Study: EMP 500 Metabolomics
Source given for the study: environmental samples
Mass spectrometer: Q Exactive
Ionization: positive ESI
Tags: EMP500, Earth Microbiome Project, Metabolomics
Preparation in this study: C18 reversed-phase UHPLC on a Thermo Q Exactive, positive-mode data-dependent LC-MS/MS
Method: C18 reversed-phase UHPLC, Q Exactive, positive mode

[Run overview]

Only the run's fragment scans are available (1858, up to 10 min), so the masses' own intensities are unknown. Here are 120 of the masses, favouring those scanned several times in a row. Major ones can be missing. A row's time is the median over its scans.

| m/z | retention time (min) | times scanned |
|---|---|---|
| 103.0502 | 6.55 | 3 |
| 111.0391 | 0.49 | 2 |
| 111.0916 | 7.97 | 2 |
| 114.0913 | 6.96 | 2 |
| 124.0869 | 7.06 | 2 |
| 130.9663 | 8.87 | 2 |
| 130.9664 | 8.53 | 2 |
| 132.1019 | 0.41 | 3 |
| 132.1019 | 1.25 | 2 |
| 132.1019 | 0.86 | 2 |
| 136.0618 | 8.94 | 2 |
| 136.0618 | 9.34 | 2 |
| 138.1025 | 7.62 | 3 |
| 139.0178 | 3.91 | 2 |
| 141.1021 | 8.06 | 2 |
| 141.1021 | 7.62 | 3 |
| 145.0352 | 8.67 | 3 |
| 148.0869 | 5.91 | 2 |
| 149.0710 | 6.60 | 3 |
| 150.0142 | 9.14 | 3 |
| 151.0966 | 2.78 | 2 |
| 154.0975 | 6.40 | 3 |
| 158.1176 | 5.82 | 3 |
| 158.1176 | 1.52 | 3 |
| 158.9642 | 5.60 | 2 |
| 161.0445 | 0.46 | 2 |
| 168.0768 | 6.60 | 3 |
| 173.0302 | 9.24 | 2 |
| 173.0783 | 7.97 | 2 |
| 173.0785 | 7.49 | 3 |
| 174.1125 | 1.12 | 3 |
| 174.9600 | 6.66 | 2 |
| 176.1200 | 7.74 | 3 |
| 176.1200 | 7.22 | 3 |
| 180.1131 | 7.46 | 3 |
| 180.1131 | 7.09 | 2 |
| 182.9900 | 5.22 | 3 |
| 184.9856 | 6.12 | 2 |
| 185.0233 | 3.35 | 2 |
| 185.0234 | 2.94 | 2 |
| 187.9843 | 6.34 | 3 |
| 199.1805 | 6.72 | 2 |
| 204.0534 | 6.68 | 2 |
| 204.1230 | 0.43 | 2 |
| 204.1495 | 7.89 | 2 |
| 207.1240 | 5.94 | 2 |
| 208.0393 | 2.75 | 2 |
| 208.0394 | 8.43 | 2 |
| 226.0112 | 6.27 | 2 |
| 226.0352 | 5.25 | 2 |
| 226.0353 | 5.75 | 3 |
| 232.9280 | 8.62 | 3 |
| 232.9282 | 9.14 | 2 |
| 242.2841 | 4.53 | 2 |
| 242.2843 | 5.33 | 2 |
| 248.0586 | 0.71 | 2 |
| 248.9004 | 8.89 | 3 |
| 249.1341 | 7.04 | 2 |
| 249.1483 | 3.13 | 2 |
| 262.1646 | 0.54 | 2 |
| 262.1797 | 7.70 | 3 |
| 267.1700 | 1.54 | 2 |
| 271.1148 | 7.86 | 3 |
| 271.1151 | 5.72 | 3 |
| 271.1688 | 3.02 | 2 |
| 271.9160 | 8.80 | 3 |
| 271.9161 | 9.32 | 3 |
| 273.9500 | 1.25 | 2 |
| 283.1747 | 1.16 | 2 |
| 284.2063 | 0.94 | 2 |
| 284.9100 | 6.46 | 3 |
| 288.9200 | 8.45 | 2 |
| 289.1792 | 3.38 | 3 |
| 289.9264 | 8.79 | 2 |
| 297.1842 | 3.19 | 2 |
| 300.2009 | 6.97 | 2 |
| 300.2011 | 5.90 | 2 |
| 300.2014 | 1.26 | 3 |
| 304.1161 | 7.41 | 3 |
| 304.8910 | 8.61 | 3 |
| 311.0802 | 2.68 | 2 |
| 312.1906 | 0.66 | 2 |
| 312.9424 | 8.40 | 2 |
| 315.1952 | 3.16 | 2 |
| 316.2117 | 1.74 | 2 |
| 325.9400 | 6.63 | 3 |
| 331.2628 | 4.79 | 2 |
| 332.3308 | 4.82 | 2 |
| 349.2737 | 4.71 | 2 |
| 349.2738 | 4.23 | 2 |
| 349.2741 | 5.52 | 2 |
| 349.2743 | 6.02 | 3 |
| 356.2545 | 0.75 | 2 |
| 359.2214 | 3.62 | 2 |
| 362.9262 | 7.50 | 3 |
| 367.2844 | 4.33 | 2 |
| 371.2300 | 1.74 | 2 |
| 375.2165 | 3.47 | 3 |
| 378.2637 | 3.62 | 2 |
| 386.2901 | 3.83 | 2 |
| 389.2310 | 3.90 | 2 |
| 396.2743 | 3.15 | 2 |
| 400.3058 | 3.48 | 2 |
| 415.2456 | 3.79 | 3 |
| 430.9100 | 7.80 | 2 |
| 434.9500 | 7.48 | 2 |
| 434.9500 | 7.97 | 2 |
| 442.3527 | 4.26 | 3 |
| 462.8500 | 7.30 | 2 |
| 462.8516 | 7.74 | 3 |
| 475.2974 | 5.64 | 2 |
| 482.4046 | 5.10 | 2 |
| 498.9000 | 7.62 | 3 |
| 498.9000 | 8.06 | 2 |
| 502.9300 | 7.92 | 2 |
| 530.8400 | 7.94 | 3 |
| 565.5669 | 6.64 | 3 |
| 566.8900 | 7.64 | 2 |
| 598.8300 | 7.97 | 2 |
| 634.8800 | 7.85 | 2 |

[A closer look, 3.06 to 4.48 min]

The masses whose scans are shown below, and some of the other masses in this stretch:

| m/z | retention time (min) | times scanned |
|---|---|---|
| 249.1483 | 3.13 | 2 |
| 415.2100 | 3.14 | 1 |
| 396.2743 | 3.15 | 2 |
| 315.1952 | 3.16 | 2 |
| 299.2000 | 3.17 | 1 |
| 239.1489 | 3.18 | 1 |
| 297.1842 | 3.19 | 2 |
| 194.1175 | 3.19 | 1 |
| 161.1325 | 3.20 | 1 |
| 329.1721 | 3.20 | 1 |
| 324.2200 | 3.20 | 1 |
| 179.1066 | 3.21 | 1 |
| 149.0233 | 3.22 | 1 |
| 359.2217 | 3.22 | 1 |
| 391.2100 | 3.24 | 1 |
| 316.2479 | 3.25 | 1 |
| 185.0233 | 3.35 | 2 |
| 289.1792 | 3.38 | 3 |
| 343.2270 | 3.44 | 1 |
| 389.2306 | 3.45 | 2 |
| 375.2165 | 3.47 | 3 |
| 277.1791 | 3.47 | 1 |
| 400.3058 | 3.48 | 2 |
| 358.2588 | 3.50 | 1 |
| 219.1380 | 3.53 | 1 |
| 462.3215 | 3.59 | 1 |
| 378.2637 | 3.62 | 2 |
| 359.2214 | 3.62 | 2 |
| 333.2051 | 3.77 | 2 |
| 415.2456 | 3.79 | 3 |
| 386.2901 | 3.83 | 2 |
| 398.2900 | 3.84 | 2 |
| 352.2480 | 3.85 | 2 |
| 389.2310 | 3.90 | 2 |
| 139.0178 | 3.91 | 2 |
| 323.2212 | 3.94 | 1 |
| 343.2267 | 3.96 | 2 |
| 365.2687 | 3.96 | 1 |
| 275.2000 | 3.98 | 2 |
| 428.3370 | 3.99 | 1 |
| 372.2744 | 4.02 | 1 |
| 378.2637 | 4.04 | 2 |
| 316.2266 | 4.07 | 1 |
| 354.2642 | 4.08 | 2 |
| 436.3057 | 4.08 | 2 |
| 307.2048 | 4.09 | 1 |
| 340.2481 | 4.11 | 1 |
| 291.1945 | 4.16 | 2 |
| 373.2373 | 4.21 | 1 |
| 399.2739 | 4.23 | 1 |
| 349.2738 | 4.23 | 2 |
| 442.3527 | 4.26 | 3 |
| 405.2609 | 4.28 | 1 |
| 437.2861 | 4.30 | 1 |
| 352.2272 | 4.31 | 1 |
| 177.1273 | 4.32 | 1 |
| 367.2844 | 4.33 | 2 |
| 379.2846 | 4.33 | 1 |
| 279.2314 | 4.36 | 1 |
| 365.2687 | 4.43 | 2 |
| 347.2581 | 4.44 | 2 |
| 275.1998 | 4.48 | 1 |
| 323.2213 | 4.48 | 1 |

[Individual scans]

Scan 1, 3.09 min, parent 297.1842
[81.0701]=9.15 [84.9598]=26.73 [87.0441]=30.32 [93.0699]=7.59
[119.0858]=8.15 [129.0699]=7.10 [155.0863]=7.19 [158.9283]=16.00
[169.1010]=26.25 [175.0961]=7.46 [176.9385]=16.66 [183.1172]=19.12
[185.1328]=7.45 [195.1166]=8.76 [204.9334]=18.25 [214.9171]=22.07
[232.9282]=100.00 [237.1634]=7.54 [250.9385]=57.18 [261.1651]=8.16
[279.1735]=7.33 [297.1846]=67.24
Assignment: Tentative composition C20H25O2+. Much of the strong signal is not assigned to this ion.

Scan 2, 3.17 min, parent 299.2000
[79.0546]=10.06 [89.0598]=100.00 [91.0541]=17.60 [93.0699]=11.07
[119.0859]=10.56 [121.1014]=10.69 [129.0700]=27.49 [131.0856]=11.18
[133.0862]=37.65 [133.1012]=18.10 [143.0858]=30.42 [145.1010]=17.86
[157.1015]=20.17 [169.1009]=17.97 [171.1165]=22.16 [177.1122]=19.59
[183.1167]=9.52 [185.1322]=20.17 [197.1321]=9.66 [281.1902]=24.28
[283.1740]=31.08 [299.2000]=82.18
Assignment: The ion is C20H27O2+. (p = 1.00).
Assigned peaks: 79.0546 C6H7+ | 91.0541 C7H7+ | 93.0699 C7H9+ | 119.0859 C9H11+ (C11H16O2 lost) | 121.1014 C9H13+ (C11H14O2 lost) | 129.0700 C10H9+ (C10H18O2 lost) | 131.0856 C10H11+ (C10H16O2 lost) | 133.1012 C10H13+ (C10H14O2 lost) | 143.0858 C11H11+ (C9H16O2 lost) | 145.1010 C11H13+ (C9H14O2 lost) | 157.1015 C12H13+ (C8H14O2 lost) | 169.1009 C13H13+ (C7H14O2 lost) | 171.1165 C13H15+ (C7H12O2 lost) | 183.1167 C14H15+ (C6H12O2 lost) | 185.1322 C14H17+ (C6H10O2 lost) | 197.1321 C15H17+ (C5H10O2 lost) | 281.1902 C20H25O+ (H2O lost) | 299.2000 C20H27O2+ precursor

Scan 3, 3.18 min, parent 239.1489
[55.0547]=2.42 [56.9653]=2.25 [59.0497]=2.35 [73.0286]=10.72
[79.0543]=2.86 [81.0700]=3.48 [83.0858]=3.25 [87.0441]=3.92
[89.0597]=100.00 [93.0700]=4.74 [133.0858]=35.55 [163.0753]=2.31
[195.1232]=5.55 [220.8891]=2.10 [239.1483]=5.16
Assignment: The ion is C10H23O6+. (p = 1.00). Likely class: Organooxygen compounds. Possibly formed in the source.
Assigned peaks: 73.0286 C3H5O2+ | 89.0597 C4H9O2+ (C6H14O4 lost) | 93.0700 C7H9+ | 133.0858 C6H13O3+ (C4H10O3 lost) | 195.1232 C8H19O5+ (C2H4O lost) | 239.1483 C10H23O6+ precursor

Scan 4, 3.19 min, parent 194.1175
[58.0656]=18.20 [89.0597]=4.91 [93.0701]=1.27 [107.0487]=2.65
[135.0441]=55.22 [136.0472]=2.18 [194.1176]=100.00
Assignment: C11H16NO2+; most likely C11H16NO2 as [M]+. No structure assigned. (p = 0.88).
Candidates for C11H16NO2 [M]+, with the chance of each: (4-carboxyphenyl)methyl-trimethylazanium, C[N+](C)(C)Cc1ccc(C(=O)O)cc1 (57%) | (3-carboxyphenyl)methyl-trimethylazanium, C[N+](C)(C)Cc1cccc(C(=O)O)c1 (6%) | other (37%)
Assigned peaks: 58.0656 C3H8N+ (C8H8O2 lost) | 107.0487 C7H7O+ (C4H9NO lost) | 135.0441 C8H7O2+ (C3H9N lost) | 194.1176 C11H16NO2+ precursor

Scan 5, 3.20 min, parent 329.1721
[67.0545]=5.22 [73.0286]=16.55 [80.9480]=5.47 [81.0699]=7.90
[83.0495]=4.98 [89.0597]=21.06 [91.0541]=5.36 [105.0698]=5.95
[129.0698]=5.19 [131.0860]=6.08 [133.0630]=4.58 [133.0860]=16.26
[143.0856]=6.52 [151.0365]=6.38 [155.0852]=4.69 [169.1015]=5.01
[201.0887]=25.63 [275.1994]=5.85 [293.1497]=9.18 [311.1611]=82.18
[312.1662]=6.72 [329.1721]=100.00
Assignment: Tentative composition C18H26NaO4+. (p = 0.82).
Assigned peaks: 67.0545 C5H7+ | 73.0286 C3H5O2+ | 81.0699 C6H9+ | 83.0495 C5H7O+ | 91.0541 C7H7+ | 105.0698 C8H9+ | 129.0698 C10H9+ | 131.0860 C10H11+ (C8H15NaO4 lost) | 133.0630 C7H10NaO+ (C11H16O3 lost) | 143.0856 C11H11+ (C7H15NaO4 lost) | 151.0365 C6H8NaO3+ (C12H18O lost) | 155.0852 C12H11+ | 169.1015 C13H13+ | 201.0887 C11H14NaO2+ (C7H12O2 lost) | 311.1611 C18H24NaO3+ (H2O lost) | 329.1721 C18H26NaO4+ precursor

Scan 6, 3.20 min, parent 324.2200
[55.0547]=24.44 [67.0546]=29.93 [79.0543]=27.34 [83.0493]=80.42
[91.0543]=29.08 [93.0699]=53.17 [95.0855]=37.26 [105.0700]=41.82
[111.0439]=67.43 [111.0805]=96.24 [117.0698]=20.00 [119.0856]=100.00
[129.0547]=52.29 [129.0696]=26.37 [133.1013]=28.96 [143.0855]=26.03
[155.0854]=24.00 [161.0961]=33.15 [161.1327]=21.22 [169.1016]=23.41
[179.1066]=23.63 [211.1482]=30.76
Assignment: Candidate ion formulas, none certain: C15H34NO4S+ 0.22. Small ions: 161.1327 C12H17+, 133.1013 C10H13+, 119.0856 C9H11+, 117.0698 C9H9+, 111.0805 C7H11O+, 105.0700 C8H9+, 95.0855 C7H11+, 93.0699 C7H9+, 91.0543 C7H7+, 83.0493 C5H7O+, 79.0543 C6H7+, 67.0546 C5H7+, 55.0547 C4H7+.

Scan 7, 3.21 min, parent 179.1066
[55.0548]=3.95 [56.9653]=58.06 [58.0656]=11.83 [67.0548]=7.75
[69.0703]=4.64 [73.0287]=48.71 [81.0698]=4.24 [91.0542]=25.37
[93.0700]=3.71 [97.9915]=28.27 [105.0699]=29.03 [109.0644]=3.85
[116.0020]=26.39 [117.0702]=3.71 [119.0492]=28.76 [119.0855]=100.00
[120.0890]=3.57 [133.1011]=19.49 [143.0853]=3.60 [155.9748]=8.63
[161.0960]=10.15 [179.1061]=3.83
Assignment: C11H15O2+; most likely C11H14O2 as [M+H]+. No structure assigned. (p = 0.79).
Candidates for C11H14O2 [M+H]+, with the chance of each: 3-(4-ethylphenyl)propanoic Acid, CCc1ccc(CCC(=O)O)cc1 (6%) | 2-Phenylpropyl Acetate, CC(=O)OCC(C)c1ccccc1 (5%) | other (89%)
Assigned peaks: 67.0548 C5H7+ (C6H8O2 lost) | 69.0703 C5H9+ (C6H6O2 lost) | 73.0287 C3H5O2+ (C8H10 lost) | 81.0698 C6H9+ (C5H6O2 lost) | 91.0542 C7H7+ (C4H8O2 lost) | 105.0699 C8H9+ (C3H6O2 lost) | 119.0492 C8H7O+ (C3H8O lost) | 119.0855 C9H11+ (C2H4O2 lost) | 133.1011 C10H13+ (CH2O2 lost) | 161.0960 C11H13O+ (H2O lost) | 179.1061 C11H15O2+ precursor

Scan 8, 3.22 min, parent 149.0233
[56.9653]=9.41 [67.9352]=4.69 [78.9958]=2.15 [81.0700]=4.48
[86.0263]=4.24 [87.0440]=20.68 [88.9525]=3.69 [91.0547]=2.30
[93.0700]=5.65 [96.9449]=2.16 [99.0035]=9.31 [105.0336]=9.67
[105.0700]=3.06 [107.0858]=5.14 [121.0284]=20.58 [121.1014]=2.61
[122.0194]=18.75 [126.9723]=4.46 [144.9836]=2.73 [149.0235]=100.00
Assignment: Tentative composition C8H5O3+.

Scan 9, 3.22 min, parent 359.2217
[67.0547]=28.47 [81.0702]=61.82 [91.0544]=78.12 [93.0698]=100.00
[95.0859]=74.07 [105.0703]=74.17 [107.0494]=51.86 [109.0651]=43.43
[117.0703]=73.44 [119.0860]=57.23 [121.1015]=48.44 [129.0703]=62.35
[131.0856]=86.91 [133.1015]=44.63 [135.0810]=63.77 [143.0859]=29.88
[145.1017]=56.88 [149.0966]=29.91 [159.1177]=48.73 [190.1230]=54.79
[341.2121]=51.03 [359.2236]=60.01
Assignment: The ion is C22H31O4+. (p = 1.00).
Assigned peaks: 67.0547 C5H7+ | 81.0702 C6H9+ | 91.0544 C7H7+ | 93.0698 C7H9+ | 95.0859 C7H11+ | 105.0703 C8H9+ | 107.0494 C7H7O+ | 109.0651 C7H9O+ | 117.0703 C9H9+ | 119.0860 C9H11+ | 121.1015 C9H13+ | 129.0703 C10H9+ | 131.0856 C10H11+ | 133.1015 C10H13+ | 135.0810 C9H11O+ | 143.0859 C11H11+ | 145.1017 C11H13+ | 149.0966 C10H13O+ | 159.1177 C12H15+ | 341.2121 C22H29O3+ (H2O lost) | 359.2236 C22H31O4+ precursor

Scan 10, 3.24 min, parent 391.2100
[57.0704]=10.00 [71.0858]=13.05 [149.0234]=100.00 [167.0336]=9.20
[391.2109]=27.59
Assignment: C20H32NaO6+; most likely C20H32O6 as [M+Na]+. No structure assigned. A better scan would help confirm this. (p = 0.79).
Assigned peaks: 57.0704 C4H9+ | 71.0858 C5H11+ | 149.0234 C8H5O3+ | 167.0336 C8H7O4+ | 391.2109 C20H32NaO6+ precursor

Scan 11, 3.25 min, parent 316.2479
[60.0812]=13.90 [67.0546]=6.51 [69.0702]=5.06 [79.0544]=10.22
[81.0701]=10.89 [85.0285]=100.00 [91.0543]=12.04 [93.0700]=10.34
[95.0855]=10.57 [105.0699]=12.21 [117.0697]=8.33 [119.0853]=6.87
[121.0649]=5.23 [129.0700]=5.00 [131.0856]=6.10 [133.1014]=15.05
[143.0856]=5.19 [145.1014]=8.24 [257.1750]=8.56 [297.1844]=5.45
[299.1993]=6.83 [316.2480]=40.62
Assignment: Fragments are those of a acylcarnitine. Mass fits CAR 10:0, C17H33NO4, as [M+H]+.
Assigned peaks: 60.0812 C3H10N+ | 67.0546 C5H7+ | 69.0702 C5H9+ | 79.0544 C6H7+ | 81.0701 C6H9+ | 85.0285 C4H5O2+ | 91.0543 C7H7+ | 93.0700 C7H9+ | 95.0855 C7H11+ | 105.0699 C8H9+ | 117.0697 C9H9+ | 119.0853 C9H11+ | 121.0649 C8H9O+ | 129.0700 C10H9+ | 131.0856 C10H11+ | 133.1014 C10H13+ | 143.0856 C11H11+ | 145.1014 C11H13+ | 257.1750 C14H25O4+ (C3H9N lost) | 316.2480 C17H34NO4+ precursor

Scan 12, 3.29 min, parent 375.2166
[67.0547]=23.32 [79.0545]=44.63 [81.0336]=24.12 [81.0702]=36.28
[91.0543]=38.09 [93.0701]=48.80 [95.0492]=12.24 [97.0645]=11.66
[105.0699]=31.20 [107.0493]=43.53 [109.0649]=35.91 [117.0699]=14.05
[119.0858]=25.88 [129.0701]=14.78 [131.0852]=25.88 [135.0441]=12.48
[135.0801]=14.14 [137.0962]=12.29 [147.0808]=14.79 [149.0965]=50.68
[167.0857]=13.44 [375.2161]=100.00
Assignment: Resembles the [M+H]+ spectrum of 2(3H)-Furanone, 5-[4-[1-(acetyloxy)-4-oxo-5-[(2Z)-2-penten-1-yl]-2-cyclopenten-1-yl]butyl]dihydro- (CCC=CCC1C(=O)C=CC1(CCCCC1CCC(=O)O1)OC(C)=O, m/z 349.2010); the precursor differs by +C2H2. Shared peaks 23, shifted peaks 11. So [M+H]+ of C22H30O5. Likely change: C2H2 more (two carbons and a double bond). The formula is firmer than the structure.
Assigned peaks: 67.0547 C5H7+ | 79.0545 C6H7+ | 81.0336 C5H5O+ | 81.0702 C6H9+ | 91.0543 C7H7+ | 93.0701 C7H9+ | 95.0492 C6H7O+ | 97.0645 C6H9O+ | 105.0699 C8H9+ | 107.0493 C7H7O+ | 109.0649 C7H9O+ | 117.0699 C9H9+ | 119.0858 C9H11+ | 129.0701 C10H9+ | 131.0852 C10H11+ | 135.0801 C9H11O+ | 147.0808 C10H11O+ | 149.0965 C10H13O+ | 167.0857 C13H11+ | 375.2161 C22H31O5+ precursor

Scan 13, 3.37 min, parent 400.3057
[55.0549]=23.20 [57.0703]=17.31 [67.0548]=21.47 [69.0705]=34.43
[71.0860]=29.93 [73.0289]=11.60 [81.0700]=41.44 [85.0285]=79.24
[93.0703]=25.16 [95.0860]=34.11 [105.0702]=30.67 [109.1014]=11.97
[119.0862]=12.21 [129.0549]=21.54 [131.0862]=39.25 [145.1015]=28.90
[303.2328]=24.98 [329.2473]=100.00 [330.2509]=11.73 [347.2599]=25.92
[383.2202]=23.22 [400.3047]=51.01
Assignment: Level 3: CAR 15:1;O | C22H41NO5 | [M+H]+.
Assigned peaks: 55.0549 C4H7+ | 57.0703 C4H9+ | 67.0548 C5H7+ | 69.0705 C5H9+ | 71.0860 C5H11+ | 73.0289 C3H5O2+ | 81.0700 C6H9+ | 85.0285 C4H5O2+ | 93.0703 C7H9+ | 95.0860 C7H11+ | 105.0702 C8H9+ | 109.1014 C8H13+ | 119.0862 C9H11+ | 129.0549 C6H9O3+ | 131.0862 C10H11+ | 145.1015 C11H13+ | 303.2328 C20H31O2+ | 329.2473 C22H33O2+ | 347.2599 C22H35O3+ (2 H2O + NH3 lost) | 400.3047 C22H42NO5+ precursor

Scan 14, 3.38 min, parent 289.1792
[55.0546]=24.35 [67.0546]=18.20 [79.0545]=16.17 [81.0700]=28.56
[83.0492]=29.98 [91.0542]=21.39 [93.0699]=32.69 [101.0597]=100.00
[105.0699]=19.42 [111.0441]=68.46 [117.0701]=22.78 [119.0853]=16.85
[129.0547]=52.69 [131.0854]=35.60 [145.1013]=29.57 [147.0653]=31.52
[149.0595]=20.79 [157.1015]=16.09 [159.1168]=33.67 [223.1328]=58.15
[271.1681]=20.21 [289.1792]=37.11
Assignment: The ion is C18H25O3+. (p = 0.98).
Assigned peaks: 55.0546 C4H7+ | 67.0546 C5H7+ | 79.0545 C6H7+ | 81.0700 C6H9+ | 83.0492 C5H7O+ | 91.0542 C7H7+ (C11H18O3 lost) | 93.0699 C7H9+ (C11H16O3 lost) | 101.0597 C5H9O2+ (C13H16O lost) | 105.0699 C8H9+ (C10H16O3 lost) | 111.0441 C6H7O2+ (C12H18O lost) | 117.0701 C9H9+ (C9H16O3 lost) | 119.0853 C9H11+ (C9H14O3 lost) | 129.0547 C6H9O3+ (C12H16 lost) | 131.0854 C10H11+ (C8H14O3 lost) | 145.1013 C11H13+ (C7H12O3 lost) | 149.0595 C9H9O2+ (C9H16O lost) | 157.1015 C12H13+ (C6H12O3 lost) | 159.1168 C12H15+ (C6H10O3 lost) | 223.1328 C13H19O3+ (C5H6 lost) | 271.1681 C18H23O2+ (H2O lost) | 289.1792 C18H25O3+ precursor

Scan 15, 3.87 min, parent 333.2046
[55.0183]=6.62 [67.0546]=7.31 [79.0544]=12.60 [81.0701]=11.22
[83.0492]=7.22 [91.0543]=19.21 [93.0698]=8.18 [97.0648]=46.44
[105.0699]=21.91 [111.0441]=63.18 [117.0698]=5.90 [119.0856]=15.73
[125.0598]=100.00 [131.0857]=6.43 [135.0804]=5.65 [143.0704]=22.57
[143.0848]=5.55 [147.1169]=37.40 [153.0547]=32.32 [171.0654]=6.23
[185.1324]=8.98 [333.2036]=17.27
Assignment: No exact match. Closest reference: hydroxyprogesterone, CC(=O)C1(O)CCC2C3CCC4=CC(=O)CCC4(C)C3CCC21C ([M+H]+ 331.2268), shifted by +1.9793 (+O -CH2). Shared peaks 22, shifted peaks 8. That gives C20H28O4 ([M+H]+). Treat the relationship as a lead only.
Assigned peaks: 55.0183 C3H3O+ | 67.0546 C5H7+ | 79.0544 C6H7+ | 81.0701 C6H9+ | 83.0492 C5H7O+ | 91.0543 C7H7+ | 93.0698 C7H9+ | 97.0648 C6H9O+ | 105.0699 C8H9+ | 111.0441 C6H7O2+ | 117.0698 C9H9+ | 119.0856 C9H11+ | 125.0598 C7H9O2+ | 131.0857 C10H11+ | 135.0804 C9H11O+ (C11H18O3 lost) | 143.0848 C11H11+ (C9H18O4 lost) | 147.1169 C11H15+ (C9H14O4 lost) | 185.1324 C14H17+ (C6H12O4 lost) | 333.2036 C20H29O4+ precursor

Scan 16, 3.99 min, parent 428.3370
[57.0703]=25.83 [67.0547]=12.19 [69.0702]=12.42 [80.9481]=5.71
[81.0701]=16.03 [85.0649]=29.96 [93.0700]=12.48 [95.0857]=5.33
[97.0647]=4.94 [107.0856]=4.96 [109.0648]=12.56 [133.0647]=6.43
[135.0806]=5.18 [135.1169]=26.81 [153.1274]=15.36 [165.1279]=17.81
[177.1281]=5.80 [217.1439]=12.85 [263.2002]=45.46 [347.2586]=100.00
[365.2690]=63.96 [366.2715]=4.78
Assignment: C24H46NO5+; most likely C24H42O5 as [M+NH4]+. No structure assigned. (p = 0.94).
Assigned peaks: 57.0703 C4H9+ | 67.0547 C5H7+ | 69.0702 C5H9+ | 81.0701 C6H9+ | 85.0649 C5H9O+ | 93.0700 C7H9+ | 95.0857 C7H11+ | 97.0647 C6H9O+ | 107.0856 C8H11+ | 109.0648 C7H9O+ | 133.0647 C9H9O+ | 135.0806 C9H11O+ | 135.1169 C10H15+ | 153.1274 C10H17O+ | 165.1279 C11H17O+ | 177.1281 C12H17O+ | 217.1439 C11H21O4+ | 347.2586 C22H35O3+ | 365.2690 C22H37O4+

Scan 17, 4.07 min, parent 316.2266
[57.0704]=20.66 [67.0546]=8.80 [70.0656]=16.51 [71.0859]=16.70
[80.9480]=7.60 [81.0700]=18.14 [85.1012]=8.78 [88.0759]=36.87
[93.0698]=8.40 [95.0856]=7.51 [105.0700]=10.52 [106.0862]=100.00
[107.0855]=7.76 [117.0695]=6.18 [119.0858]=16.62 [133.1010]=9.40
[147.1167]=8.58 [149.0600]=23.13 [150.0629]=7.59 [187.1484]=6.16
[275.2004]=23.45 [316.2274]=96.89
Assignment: The ion is C20H30NO2+. (p = 1.00).
Assigned peaks: 57.0704 C4H9+ | 67.0546 C5H7+ | 71.0859 C5H11+ | 81.0700 C6H9+ | 85.1012 C6H13+ | 93.0698 C7H9+ | 95.0856 C7H11+ | 105.0700 C8H9+ | 107.0855 C8H11+ | 117.0695 C9H9+ (C11H21NO2 lost) | 119.0858 C9H11+ (C11H19NO2 lost) | 133.1010 C10H13+ (C10H17NO2 lost) | 147.1167 C11H15+ (C9H15NO2 lost) | 149.0600 C9H9O2+ (C11H21N lost) | 187.1484 C14H19+ (C6H11NO2 lost) | 275.2004 C18H27O2+ (C2H3N lost) | 316.2274 C20H30NO2+ precursor

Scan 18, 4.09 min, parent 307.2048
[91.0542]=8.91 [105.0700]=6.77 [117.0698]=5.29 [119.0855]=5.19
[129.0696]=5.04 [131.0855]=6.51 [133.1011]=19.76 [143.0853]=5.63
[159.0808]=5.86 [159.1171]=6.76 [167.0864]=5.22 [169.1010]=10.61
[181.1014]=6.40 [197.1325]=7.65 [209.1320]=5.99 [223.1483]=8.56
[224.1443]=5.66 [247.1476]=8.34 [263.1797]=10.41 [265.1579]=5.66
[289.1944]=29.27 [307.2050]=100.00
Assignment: The ion is C22H27O+. (p = 0.93).
Assigned peaks: 91.0542 C7H7+ | 105.0700 C8H9+ | 117.0698 C9H9+ (C13H18O lost) | 119.0855 C9H11+ (C13H16O lost) | 129.0696 C10H9+ (C12H18O lost) | 131.0855 C10H11+ (C12H16O lost) | 133.1011 C10H13+ (C12H14O lost) | 143.0853 C11H11+ (C11H16O lost) | 159.0808 C11H11O+ (C11H16 lost) | 159.1171 C12H15+ (C10H12O lost) | 167.0864 C13H11+ (C9H16O lost) | 169.1010 C13H13+ (C9H14O lost) | 181.1014 C14H13+ (C8H14O lost) | 197.1325 C15H17+ (C7H10O lost) | 209.1320 C16H17+ (C6H10O lost) | 223.1483 C17H19+ (C5H8O lost) | 247.1476 C19H19+ (C3H8O lost) | 263.1797 C20H23+ (C2H4O lost) | 265.1579 C19H21O+ (C3H6 lost) | 289.1944 C22H25+ (H2O lost) | 307.2050 C22H27O+ precursor

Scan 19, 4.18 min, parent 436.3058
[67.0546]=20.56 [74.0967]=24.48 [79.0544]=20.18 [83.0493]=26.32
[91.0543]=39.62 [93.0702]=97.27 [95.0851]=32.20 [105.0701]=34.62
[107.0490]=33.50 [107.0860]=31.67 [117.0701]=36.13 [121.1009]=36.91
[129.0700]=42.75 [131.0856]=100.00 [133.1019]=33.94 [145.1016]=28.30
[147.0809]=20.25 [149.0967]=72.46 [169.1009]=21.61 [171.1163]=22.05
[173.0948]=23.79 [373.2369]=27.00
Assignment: Tentative composition C25H42NO5+. (p = 0.73).
Assigned peaks: 67.0546 C5H7+ | 79.0544 C6H7+ | 83.0493 C5H7O+ | 91.0543 C7H7+ | 93.0702 C7H9+ | 95.0851 C7H11+ | 105.0701 C8H9+ | 107.0490 C7H7O+ | 107.0860 C8H11+ | 117.0701 C9H9+ | 121.1009 C9H13+ | 129.0700 C10H9+ | 131.0856 C10H11+ | 133.1019 C10H13+ | 145.1016 C11H13+ | 147.0809 C10H11O+ | 149.0967 C10H13O+ | 169.1009 C13H13+ | 171.1163 C13H15+ | 373.2369 C23H33O4+

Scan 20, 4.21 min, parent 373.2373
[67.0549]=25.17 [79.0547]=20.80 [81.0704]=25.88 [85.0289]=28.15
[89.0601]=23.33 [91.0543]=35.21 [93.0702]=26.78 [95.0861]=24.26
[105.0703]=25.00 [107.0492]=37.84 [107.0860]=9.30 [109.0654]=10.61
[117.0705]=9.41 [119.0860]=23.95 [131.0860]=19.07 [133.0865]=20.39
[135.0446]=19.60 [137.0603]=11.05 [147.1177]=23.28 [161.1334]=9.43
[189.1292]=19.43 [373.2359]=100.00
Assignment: The ion is C23H33O4+. (p = 1.00).
Assigned peaks: 67.0549 C5H7+ | 79.0547 C6H7+ | 81.0704 C6H9+ | 85.0289 C4H5O2+ | 91.0543 C7H7+ | 93.0702 C7H9+ | 95.0861 C7H11+ | 105.0703 C8H9+ | 107.0492 C7H7O+ | 107.0860 C8H11+ | 109.0654 C7H9O+ | 117.0705 C9H9+ | 119.0860 C9H11+ | 131.0860 C10H11+ | 135.0446 C8H7O2+ | 137.0603 C8H9O2+ | 147.1177 C11H15+ | 161.1334 C12H17+ | 373.2359 C23H33O4+ precursor

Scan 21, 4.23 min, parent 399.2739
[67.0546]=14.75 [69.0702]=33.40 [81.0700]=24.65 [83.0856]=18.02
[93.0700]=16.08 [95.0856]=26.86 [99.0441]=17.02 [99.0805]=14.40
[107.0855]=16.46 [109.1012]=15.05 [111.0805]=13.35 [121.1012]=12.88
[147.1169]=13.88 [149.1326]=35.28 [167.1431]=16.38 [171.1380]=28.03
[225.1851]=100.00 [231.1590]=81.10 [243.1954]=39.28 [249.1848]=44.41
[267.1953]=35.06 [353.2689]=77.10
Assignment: C22H39O6+; most likely C22H38O6 as [M+H]+. No structure assigned. (p = 0.81).
Assigned peaks: 67.0546 C5H7+ | 69.0702 C5H9+ | 81.0700 C6H9+ | 83.0856 C6H11+ | 93.0700 C7H9+ | 95.0856 C7H11+ | 99.0441 C5H7O2+ | 99.0805 C6H11O+ | 107.0855 C8H11+ | 109.1012 C8H13+ | 111.0805 C7H11O+ | 121.1012 C9H13+ | 147.1169 C11H15+ | 149.1326 C11H17+ | 167.1431 C11H19O+ | 171.1380 C10H19O2+ | 225.1851 C14H25O2+ (C8H14O4 lost) | 231.1590 C12H23O4+ (C10H16O2 lost) | 243.1954 C14H27O3+ (C8H12O3 lost) | 249.1848 C16H25O2+ (C6H14O4 lost) | 267.1953 C16H27O3+ (C6H12O3 lost) | 353.2689 C21H37O4+ (CH2O2 lost)

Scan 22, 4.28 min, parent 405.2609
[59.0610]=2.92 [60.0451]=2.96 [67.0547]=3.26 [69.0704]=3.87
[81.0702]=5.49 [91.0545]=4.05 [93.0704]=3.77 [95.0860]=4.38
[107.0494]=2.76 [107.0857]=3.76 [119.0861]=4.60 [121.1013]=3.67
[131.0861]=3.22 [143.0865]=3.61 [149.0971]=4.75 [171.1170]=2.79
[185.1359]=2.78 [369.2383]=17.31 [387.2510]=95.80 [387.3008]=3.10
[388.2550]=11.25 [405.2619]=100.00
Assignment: C22H38NaO5+; most likely C22H38O5 as [M+Na]+. No structure assigned. (p = 0.95). Likely class: Fatty Acyls.
Candidates for C22H38O5 [M+Na]+, with the chance of each: CCCCCCC=CC1C(CC=CCCC(O)(O)C(=O)O)CCC1COC (7%) | 15(R)-15-methyl Prostaglandin F2-alpha methyl ester, CCCCCC(C)(O)C=CC1C(O)CC(O)C1CC=CCCCC(=O)OC (4%) | CCCC(C)(C)CCC=CC1CCC(=O)C1CCCCCC(O)(O)C(=O)O (4%) | 16,16-dimethyl Prostaglandin E1, CCCCC(C)(C)C(O)C=CC1C(O)CC(=O)C1CCCCCCC(=O)O (3%) | other (82%)
Assigned peaks: 69.0704 C5H9+ | 81.0702 C6H9+ | 91.0545 C7H7+ | 95.0860 C7H11+ | 119.0861 C9H11+ | 149.0971 C10H13O+ | 387.2510 C22H36NaO4+ (H2O lost) | 405.2619 C22H38NaO5+ precursor

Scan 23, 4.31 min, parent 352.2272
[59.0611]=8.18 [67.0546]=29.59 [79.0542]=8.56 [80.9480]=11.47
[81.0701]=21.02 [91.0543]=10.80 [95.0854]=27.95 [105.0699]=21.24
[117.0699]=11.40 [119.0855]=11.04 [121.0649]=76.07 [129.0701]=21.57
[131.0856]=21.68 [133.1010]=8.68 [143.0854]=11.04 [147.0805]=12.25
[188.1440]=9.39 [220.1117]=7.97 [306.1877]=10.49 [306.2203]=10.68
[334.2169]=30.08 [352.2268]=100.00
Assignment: Tentative composition C23H30NO2+. (p = 0.79).
Assigned peaks: 67.0546 C5H7+ | 79.0542 C6H7+ | 81.0701 C6H9+ | 91.0543 C7H7+ | 95.0854 C7H11+ | 105.0699 C8H9+ | 117.0699 C9H9+ | 119.0855 C9H11+ | 121.0649 C8H9O+ | 129.0701 C10H9+ | 131.0856 C10H11+ | 133.1010 C10H13+ | 143.0854 C11H11+ | 147.0805 C10H11O+ | 188.1440 C13H18N+ (C10H12O2 lost) | 220.1117 C16H14N+ (C7H16O2 lost) | 306.2203 C22H28N+ (CH2O2 lost) | 334.2169 C23H28NO+ (H2O lost) | 352.2268 C23H30NO2+ precursor

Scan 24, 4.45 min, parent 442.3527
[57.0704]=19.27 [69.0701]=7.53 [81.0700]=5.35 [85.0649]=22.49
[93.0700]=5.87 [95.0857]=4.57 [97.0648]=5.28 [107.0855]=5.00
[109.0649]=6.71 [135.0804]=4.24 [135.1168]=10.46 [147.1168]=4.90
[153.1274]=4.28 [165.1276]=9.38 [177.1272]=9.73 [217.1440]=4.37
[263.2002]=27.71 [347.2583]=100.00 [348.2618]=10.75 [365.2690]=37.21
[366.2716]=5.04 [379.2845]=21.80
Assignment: C25H48NO5+; most likely C25H44O5 as [M+NH4]+. No structure assigned. (p = 0.92).
Assigned peaks: 57.0704 C4H9+ | 69.0701 C5H9+ | 81.0700 C6H9+ | 85.0649 C5H9O+ | 93.0700 C7H9+ | 95.0857 C7H11+ | 97.0648 C6H9O+ | 107.0855 C8H11+ | 109.0649 C7H9O+ | 135.0804 C9H11O+ | 135.1168 C10H15+ | 147.1168 C11H15+ | 153.1274 C10H17O+ | 165.1276 C11H17O+ | 177.1272 C12H17O+ | 217.1440 C11H21O4+ | 347.2583 C22H35O3+ | 365.2690 C22H37O4+ | 379.2845 C23H39O4+

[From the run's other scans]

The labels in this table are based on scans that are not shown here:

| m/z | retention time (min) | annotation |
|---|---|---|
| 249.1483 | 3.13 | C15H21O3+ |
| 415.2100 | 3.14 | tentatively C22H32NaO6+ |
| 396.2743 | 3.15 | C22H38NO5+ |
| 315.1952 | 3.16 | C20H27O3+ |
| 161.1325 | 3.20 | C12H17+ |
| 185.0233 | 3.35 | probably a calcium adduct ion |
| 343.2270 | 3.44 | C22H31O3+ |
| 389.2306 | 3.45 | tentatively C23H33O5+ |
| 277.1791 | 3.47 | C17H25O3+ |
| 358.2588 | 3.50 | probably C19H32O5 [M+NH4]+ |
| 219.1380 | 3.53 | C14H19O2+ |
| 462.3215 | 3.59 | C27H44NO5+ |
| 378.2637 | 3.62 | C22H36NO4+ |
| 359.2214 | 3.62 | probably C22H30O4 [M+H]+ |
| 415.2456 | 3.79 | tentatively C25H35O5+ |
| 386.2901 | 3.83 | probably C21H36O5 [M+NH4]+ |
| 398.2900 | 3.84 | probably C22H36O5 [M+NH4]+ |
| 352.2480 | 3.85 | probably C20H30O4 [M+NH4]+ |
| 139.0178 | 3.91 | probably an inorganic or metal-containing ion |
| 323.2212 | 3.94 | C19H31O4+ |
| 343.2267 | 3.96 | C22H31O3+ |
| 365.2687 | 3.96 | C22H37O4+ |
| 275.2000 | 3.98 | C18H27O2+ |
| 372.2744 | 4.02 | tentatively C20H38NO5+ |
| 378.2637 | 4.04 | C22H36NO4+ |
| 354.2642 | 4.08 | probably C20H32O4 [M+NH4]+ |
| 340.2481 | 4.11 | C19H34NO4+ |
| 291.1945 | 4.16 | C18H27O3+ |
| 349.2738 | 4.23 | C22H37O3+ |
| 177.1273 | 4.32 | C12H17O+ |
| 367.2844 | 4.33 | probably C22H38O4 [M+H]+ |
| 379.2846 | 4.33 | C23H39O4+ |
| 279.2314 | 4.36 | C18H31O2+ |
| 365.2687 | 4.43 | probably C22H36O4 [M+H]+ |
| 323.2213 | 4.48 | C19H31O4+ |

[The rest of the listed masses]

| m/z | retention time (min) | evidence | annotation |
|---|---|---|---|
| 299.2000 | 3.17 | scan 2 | C20H27O2+ |
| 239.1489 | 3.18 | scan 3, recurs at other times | C10H23O6+ (perhaps background, or a peak's tail) |
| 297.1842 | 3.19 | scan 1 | tentatively C20H25O2+ (the spectrum may be mixed) |
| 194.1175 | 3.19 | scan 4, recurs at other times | probably C11H16NO2 [M]+ (perhaps background, or a peak's tail) |
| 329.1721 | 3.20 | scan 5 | tentatively C18H26NaO4+ |
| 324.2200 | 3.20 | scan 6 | unknown |
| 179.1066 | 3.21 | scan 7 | probably C11H14O2 [M+H]+ |
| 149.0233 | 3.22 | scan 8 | tentatively C8H5O3+ |
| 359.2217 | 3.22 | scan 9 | C22H31O4+ |
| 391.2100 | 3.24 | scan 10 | probably C20H32O6 [M+Na]+ |
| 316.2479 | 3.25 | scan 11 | CAR 10:0, C17H33NO4 [M+H]+ |
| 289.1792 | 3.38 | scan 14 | C18H25O3+ |
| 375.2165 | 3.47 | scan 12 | probably C22H30O5 [M+H]+ |
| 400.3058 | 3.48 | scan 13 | CAR 15:1;O, C22H41NO5 [M+H]+ |
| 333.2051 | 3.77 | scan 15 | probably C20H28O4 [M+H]+ |
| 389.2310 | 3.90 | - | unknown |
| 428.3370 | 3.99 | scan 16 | probably C24H42O5 [M+NH4]+ |
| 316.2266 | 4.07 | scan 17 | C20H30NO2+ |
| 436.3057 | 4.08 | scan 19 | tentatively C25H42NO5+ |
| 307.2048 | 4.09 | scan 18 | C22H27O+ |
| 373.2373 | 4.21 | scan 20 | C23H33O4+ |
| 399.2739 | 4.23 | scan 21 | probably C22H38O6 [M+H]+ |
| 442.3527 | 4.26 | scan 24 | probably C25H44O5 [M+NH4]+ |
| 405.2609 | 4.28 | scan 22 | probably C22H38O5 [M+Na]+ |
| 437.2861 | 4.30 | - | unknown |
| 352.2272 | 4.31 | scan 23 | tentatively C23H30NO2+ |
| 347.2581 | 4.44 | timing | probably [M+H-H2O]+ of the molecule that gives 365.2687 (C22H36O4) |
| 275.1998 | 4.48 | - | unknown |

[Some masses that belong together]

- At 4.43 min, 2 masses probably come from one molecule, C22H36O4: 365.2687 [M+H]+ and 347.2581 [M+H-H2O]+.